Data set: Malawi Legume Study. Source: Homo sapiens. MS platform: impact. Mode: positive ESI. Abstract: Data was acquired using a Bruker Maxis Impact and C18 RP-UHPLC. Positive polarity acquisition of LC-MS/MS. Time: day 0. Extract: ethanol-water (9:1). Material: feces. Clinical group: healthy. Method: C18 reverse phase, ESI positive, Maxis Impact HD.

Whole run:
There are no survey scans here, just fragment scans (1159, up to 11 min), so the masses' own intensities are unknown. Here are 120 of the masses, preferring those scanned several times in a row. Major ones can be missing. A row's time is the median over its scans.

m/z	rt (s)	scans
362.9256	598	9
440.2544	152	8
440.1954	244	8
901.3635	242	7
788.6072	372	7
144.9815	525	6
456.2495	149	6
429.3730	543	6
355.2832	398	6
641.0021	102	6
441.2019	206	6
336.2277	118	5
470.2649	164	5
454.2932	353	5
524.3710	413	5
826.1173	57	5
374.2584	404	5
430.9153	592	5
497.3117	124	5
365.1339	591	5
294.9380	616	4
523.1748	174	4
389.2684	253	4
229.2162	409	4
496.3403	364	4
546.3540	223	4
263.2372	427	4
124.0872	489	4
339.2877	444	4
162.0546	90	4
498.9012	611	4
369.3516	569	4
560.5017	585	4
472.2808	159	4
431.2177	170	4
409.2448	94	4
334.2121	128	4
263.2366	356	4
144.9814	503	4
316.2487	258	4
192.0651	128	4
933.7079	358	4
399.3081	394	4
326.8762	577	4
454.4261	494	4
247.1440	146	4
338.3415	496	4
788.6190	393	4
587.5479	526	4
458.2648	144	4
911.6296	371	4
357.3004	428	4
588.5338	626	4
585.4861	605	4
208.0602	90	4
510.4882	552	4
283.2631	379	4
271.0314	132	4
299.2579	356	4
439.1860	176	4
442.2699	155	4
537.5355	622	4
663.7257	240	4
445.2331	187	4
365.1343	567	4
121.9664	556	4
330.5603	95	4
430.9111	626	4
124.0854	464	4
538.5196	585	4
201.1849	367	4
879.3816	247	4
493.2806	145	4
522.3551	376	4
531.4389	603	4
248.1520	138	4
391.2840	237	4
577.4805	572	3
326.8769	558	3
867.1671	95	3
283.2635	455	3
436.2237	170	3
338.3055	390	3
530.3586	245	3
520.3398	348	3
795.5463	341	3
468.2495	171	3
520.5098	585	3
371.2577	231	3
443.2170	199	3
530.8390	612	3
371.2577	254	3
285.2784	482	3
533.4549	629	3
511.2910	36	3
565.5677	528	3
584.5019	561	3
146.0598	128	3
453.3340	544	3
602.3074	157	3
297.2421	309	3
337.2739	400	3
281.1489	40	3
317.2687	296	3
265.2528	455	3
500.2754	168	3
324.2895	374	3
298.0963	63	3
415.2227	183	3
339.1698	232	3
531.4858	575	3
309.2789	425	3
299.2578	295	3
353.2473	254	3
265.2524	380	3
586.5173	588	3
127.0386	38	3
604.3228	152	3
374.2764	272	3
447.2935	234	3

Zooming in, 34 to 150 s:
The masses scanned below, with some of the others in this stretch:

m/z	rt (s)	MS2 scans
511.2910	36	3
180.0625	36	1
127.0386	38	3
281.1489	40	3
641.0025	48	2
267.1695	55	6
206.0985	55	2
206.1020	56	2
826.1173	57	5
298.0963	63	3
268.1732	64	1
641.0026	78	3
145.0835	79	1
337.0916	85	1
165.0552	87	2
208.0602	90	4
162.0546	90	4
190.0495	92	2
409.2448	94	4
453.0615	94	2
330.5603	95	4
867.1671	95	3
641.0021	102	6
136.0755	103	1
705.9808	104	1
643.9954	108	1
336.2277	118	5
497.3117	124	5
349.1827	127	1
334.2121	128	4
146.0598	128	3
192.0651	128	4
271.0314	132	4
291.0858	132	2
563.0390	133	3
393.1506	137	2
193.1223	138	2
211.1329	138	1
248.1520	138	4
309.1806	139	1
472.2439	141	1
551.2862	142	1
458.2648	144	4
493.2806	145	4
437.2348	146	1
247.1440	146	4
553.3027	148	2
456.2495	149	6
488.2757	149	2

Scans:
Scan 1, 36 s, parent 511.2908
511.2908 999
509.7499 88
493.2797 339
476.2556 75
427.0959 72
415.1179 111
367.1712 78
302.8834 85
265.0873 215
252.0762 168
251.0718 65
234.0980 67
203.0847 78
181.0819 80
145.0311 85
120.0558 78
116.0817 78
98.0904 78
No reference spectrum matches. Candidate ion formulas, none certain: C28H39N4O5+ 0.21. Mass differences fit H2O to 493.2797, H2O + NH3 to 476.2556. By mass alone: 120.0558 C6H6N3+, 116.0817 C4H10N3O+.

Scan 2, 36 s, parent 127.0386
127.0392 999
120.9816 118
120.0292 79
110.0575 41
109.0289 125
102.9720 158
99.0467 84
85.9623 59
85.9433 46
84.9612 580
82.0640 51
Tentative composition C6H7O3+.

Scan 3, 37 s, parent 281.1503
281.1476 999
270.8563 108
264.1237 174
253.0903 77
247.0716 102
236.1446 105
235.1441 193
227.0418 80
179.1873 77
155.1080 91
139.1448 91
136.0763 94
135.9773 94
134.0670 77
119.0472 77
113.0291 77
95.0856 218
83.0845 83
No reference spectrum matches. Candidate ion formulas, none certain: C14H21N2O4+ 0.25. Mass differences fit NH3 to 264.1237. By mass alone: 136.0763 C8H10NO+, 95.0856 C7H11+. Possible markers: 136.0763 (tyrosine immonium).

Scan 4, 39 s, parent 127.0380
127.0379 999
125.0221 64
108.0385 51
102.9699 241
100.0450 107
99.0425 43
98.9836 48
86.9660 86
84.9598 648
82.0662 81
Likely inorganic or metal-containing ion. Estimated probability 0.80.

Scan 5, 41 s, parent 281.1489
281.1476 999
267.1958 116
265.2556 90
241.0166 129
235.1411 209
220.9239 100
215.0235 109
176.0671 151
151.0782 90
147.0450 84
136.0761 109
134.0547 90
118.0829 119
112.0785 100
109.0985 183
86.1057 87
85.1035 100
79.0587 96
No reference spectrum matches. Formula: undetermined. By mass alone: 136.0761 C8H10NO+. Possible markers: 136.0761 (tyrosine immonium).

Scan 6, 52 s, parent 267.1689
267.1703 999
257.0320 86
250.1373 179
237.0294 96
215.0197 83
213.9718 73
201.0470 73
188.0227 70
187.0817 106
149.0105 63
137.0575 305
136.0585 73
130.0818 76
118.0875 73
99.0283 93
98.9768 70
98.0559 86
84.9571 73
Ion formula C14H23N2O3+; adduct and structure open. This scan alone may not settle the call.

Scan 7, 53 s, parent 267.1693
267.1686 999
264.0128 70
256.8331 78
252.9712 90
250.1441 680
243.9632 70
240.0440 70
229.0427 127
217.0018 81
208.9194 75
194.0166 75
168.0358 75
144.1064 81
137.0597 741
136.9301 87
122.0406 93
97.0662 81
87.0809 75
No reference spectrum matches. Candidate ion formulas, none certain: C14H23N2O3+ 0.45. Mass differences fit NH3 to 250.1441. By mass alone: 87.0809 C5H11O+.

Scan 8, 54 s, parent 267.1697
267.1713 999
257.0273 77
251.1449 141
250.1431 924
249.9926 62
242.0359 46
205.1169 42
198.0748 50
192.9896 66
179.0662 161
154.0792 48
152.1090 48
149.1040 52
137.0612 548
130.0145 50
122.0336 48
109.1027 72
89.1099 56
Ion C14H23N2O3+, likely [M+H]+ of C14H22N2O3; structure open. This scan alone may not settle the call. Estimated probability 0.78.
Fragment ions: 267.1713 = precursor; 250.1431 = C14H20NO3+

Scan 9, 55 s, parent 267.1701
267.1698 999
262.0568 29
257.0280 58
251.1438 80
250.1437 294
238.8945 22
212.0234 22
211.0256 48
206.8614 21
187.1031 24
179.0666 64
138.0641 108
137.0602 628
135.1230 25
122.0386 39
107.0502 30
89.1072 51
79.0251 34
Ion C14H23N2O3+, likely [M+H]+ of C14H22N2O3; structure open. This scan alone may not settle the call. Estimated probability 0.78.
Fragment ions: 267.1698 = precursor; 250.1437 = C14H20NO3+; 137.0602 = C8H9O2+; 107.0502 = C7H7O+; 89.1072 = C4H13N2+

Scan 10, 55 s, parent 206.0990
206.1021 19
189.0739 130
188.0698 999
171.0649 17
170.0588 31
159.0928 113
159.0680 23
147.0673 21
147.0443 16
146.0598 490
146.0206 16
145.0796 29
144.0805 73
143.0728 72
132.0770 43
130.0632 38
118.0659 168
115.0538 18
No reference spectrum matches. Formula: undetermined. By mass alone: 144.0805 C10H10N+, 118.0659 C8H8N+.

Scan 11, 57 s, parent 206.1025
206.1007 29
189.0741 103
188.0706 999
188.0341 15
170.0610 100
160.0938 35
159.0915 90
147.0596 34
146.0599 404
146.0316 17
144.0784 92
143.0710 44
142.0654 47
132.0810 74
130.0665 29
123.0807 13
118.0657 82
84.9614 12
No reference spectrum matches. Formula: undetermined.

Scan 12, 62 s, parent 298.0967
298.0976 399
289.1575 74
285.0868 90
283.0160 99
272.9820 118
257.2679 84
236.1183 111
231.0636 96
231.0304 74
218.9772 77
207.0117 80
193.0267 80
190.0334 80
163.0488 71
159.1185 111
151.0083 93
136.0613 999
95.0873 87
Tentative composition C11H16N5O3S+. Estimated probability 0.62.
Fragment ions: 298.0976 = precursor; 151.0083 = C5H3N4S+; 136.0613 = C5H6N5+

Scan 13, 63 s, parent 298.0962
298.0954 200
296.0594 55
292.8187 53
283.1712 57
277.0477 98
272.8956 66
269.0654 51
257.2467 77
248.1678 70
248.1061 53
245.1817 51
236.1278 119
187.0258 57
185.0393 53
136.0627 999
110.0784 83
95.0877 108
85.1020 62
[M+H]+ of C11H15N5O3S; best candidate, uncertain: 5'-methylthioadenosine, CSCC1OC(n2cnc3c(N)ncnc32)C(O)C1O. This scan alone may not settle the call. Estimated probability 0.52.
Fragment ions: 298.0954 = precursor; 236.1278 = C11H16N4O2+•; 136.0627 = C5H6N5+; 85.1020 = C6H13+
Structure candidates for C11H15N5O3S [M+H]+, most likely first: 5'-methylthioadenosine, CSCC1OC(n2cnc3c(N)ncnc32)C(O)C1O 0.52; CSC1C(O)C(CO)OC1n1cnc2c(N)ncnc21 0.09; CC1(n2cnc3c(N)ncnc32)OC(CO)C(O)C1S 0.04; not listed 0.35

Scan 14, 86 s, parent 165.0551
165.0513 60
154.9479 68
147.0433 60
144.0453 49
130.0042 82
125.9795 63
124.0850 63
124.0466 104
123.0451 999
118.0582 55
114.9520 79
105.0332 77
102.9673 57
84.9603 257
Ion formula C9H9O3+; adduct and structure open. This scan alone may not settle the call. Estimated probability 0.95.
Fragment ions: 147.0433 = C9H7O2+; 123.0451 = C7H7O2+; 105.0332 = C7H5O+

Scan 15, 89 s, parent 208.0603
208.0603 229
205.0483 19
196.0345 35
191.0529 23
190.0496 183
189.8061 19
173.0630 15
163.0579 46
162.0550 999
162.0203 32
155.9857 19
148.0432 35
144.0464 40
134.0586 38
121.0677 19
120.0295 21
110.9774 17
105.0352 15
Ion C10H10NO4+, likely [M+H]+ of C10H9NO4; structure open. This scan alone may not settle the call. Estimated probability 0.92.
Fragment ions: 208.0603 = precursor; 190.0496 = C10H8NO3+; 162.0550 = C9H8NO2+
Structure candidates for C10H9NO4 [M+H]+, most likely first: 2-(6-hydroxy-2-oxo-1,3-dihydroindol-3-yl)acetic acid, O=C(O)CC1C(=O)Nc2cc(O)ccc21 0.15; 2-(5-hydroxy-2-oxo-1,3-dihydroindol-3-yl)acetic acid, O=C(O)CC1C(=O)Nc2ccc(O)cc21 (in silico) 0.06; not listed 0.79

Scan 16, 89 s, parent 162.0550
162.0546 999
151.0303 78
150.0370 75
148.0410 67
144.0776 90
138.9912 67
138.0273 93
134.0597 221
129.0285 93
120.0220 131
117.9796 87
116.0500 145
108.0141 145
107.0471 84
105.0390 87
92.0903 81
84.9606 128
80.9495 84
Ion formula C9H8NO2+; adduct and structure open. Possibly formed in the source.

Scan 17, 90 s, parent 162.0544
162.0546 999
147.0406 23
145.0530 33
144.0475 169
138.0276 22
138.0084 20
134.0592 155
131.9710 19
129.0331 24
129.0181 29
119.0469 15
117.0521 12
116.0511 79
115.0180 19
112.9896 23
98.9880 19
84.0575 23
Ion formula C9H8NO2+; adduct and structure open. This scan alone may not settle the call.

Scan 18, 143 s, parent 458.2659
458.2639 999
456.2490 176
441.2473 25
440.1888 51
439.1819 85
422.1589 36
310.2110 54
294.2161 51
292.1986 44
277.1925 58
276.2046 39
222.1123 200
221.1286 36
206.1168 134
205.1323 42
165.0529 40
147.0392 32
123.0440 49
Ion C25H36N3O5+, likely [M+H]+ of C25H35N3O5; structure open. Estimated probability 0.90. Likely class: Phenols. This scan alone may not settle the call.
Fragment ions: 458.2639 = precursor; 277.1925 = C16H25N2O2+; 222.1123 = C12H16NO3+; 221.1286 = C12H17N2O2+; 206.1168 = C12H16NO2+; 165.0529 = C7H7N3O2+•; 147.0392 = C4H7N2O4+; 123.0440 = C7H7O2+

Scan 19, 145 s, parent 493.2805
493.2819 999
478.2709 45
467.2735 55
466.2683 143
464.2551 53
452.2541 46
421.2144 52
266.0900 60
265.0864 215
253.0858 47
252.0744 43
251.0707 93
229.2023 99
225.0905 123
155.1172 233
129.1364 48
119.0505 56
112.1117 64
[M+H]+ of C28H36N4O4; a weak lead is O=C1C2c3cc(ccc3OC2c2ccc(O)cc2)C2CC(O)=NCCCN1CCCCNCCCN2 or something close to it. This scan alone may not settle the call. Estimated probability 0.51.
Fragment ions: 493.2819 = precursor; 464.2551 = C27H34N3O4+; 452.2541 = C26H34N3O4+; 421.2144 = C25H29N2O4+; 265.0864 = C17H13O3+; 253.0858 = C16H13O3+; 251.0707 = C16H11O3+; 229.2023 = C11H25N4O+; 225.0905 = C15H13O2+; 155.1172 = C8H15N2O+; 112.1117 = C7H14N+
Structure candidates for C28H36N4O4 [M+H]+, most likely first: O=C1C2c3cc(ccc3OC2c2ccc(O)cc2)C2CC(O)=NCCCN1CCCCNCCCN2 0.34; O=C1CC2NCCCNCCCCN(CCCN1)C(=O)C1c3c(cccc32)OC1c1ccc(O)cc1 0.10; O=C1CC2NCCCNCCCCN(CCCN1)C(=O)C=Cc1ccc(O)c(c1)Oc1ccc2cc1 0.05; not listed 0.51

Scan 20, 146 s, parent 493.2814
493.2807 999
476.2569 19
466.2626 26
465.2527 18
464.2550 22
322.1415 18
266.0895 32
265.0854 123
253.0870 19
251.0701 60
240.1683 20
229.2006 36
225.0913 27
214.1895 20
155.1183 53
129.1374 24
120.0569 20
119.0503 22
Ion C28H37N4O4+, likely [M+H]+ of C28H36N4O4; structure open. Estimated probability 0.90.
Fragment ions: 493.2807 = precursor; 476.2569 = C28H34N3O4+; 464.2550 = C27H34N3O4+; 322.1415 = C18H18N4O2+•; 265.0854 = C17H13O3+; 253.0870 = C16H13O3+; 251.0701 = C16H11O3+; 225.0913 = C15H13O2+; 155.1183 = C8H15N2O+; 120.0569 = C8H8O+•
Structure candidates for C28H36N4O4 [M+H]+, most likely first: O=C1C2c3cc(ccc3OC2c2ccc(O)cc2)C2CC(O)=NCCCN1CCCCNCCCN2 0.27; O=C1CC2NCCCNCCCCN(CCCN1)C(=O)C=Cc1ccc(O)c(c1)Oc1ccc2cc1 0.15; O=C1CC2NCCCNCCCCN(CCCN1)C(=O)C1c3c(cccc32)OC1c1ccc(O)cc1 0.14; not listed 0.44

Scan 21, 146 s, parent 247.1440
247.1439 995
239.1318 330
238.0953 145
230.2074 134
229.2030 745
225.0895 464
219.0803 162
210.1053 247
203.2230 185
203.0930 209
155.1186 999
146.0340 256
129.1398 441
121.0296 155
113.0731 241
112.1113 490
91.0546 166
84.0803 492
Tentative composition C14H19N2O2+. This scan alone may not settle the call.

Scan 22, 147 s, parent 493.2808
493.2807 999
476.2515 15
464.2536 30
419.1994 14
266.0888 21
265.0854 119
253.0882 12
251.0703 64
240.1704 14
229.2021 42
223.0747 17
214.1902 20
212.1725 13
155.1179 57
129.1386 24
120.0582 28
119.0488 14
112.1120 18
Ion C28H37N4O4+, likely [M+H]+ of C28H36N4O4; structure open. Estimated probability 0.92.
Fragment ions: 493.2807 = precursor; 464.2536 = C27H34N3O4+; 265.0854 = C17H13O3+; 253.0882 = C19H11N+•; 251.0703 = C16H11O3+; 240.1704 = C12H22N3O2+; 229.2021 = C11H25N4O+; 223.0747 = C15H11O2+; 155.1179 = C8H15N2O+; 129.1386 = C7H17N2+; 119.0488 = C8H7O+; 112.1120 = C7H14N+
Structure candidates for C28H36N4O4 [M+H]+, most likely first: O=C1C2c3cc(ccc3OC2c2ccc(O)cc2)C2CC(O)=NCCCN1CCCCNCCCN2 0.27; O=C1CC2NCCCNCCCCN(CCCN1)C(=O)C=Cc1ccc(O)c(c1)Oc1ccc2cc1 0.15; O=C1CC2NCCCNCCCCN(CCCN1)C(=O)C1c3c(cccc32)OC1c1ccc(O)cc1 0.14; not listed 0.44

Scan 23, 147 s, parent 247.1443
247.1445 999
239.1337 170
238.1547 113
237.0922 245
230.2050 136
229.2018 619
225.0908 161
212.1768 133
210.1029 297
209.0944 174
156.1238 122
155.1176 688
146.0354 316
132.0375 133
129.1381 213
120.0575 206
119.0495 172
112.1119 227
Tentative composition C14H19N2O2+. This scan alone may not settle the call.

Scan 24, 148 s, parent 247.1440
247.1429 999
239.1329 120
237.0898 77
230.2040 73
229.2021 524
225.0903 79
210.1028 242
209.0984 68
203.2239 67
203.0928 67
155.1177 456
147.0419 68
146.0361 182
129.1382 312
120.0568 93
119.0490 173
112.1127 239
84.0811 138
Tentative composition C14H19N2O2+. This scan alone may not settle the call.

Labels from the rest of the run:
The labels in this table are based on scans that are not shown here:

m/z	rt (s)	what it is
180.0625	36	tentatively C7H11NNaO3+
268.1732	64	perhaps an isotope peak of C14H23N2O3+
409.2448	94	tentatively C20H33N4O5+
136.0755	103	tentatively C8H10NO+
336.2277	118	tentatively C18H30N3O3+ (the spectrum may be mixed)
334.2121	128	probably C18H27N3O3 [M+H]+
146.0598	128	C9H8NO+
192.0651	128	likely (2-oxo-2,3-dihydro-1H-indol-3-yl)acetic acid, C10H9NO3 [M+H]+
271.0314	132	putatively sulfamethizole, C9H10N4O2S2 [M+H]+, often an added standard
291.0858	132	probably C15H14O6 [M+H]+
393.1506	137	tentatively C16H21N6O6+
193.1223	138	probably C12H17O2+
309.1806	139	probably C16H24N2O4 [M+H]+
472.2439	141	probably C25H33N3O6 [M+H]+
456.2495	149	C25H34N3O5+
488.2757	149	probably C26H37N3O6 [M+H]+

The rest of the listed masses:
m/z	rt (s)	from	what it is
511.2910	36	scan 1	unknown
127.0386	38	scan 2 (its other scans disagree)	tentatively C6H7O3+
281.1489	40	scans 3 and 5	unknown
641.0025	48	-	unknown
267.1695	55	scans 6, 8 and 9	probably C14H22N2O3 [M+H]+
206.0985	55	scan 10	unknown
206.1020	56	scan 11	unknown
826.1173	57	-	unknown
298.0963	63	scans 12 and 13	tentatively 5'-methylthioadenosine, C11H15N5O3S [M+H]+
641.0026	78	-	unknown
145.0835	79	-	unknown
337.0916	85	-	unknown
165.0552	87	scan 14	probably C9H9O3+
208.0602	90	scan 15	probably C10H9NO4 [M+H]+
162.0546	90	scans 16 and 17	probably C9H8NO2+
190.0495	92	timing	probably [M+H-H2O]+ of the molecule that gives 208.0602 (C10H9NO4)
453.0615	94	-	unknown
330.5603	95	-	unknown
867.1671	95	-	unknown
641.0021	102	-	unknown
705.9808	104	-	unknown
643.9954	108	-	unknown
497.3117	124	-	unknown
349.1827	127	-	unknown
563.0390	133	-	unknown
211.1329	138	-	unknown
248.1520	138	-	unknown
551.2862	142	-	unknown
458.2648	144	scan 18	probably C25H35N3O5 [M+H]+
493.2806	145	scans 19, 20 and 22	tentatively O=C1C2c3cc(ccc3OC2c2ccc(O)cc2)C2CC(O)=NCCCN1CCCCNCCCN2 or an isomer, C28H36N4O4 [M+H]+
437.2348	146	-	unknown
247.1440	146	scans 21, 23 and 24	tentatively C14H19N2O2+
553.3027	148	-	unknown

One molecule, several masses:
- At 90 s, 2 masses probably come from one molecule, C10H9NO4: 208.0602 [M+H]+ and 190.0495 [M+H-H2O]+.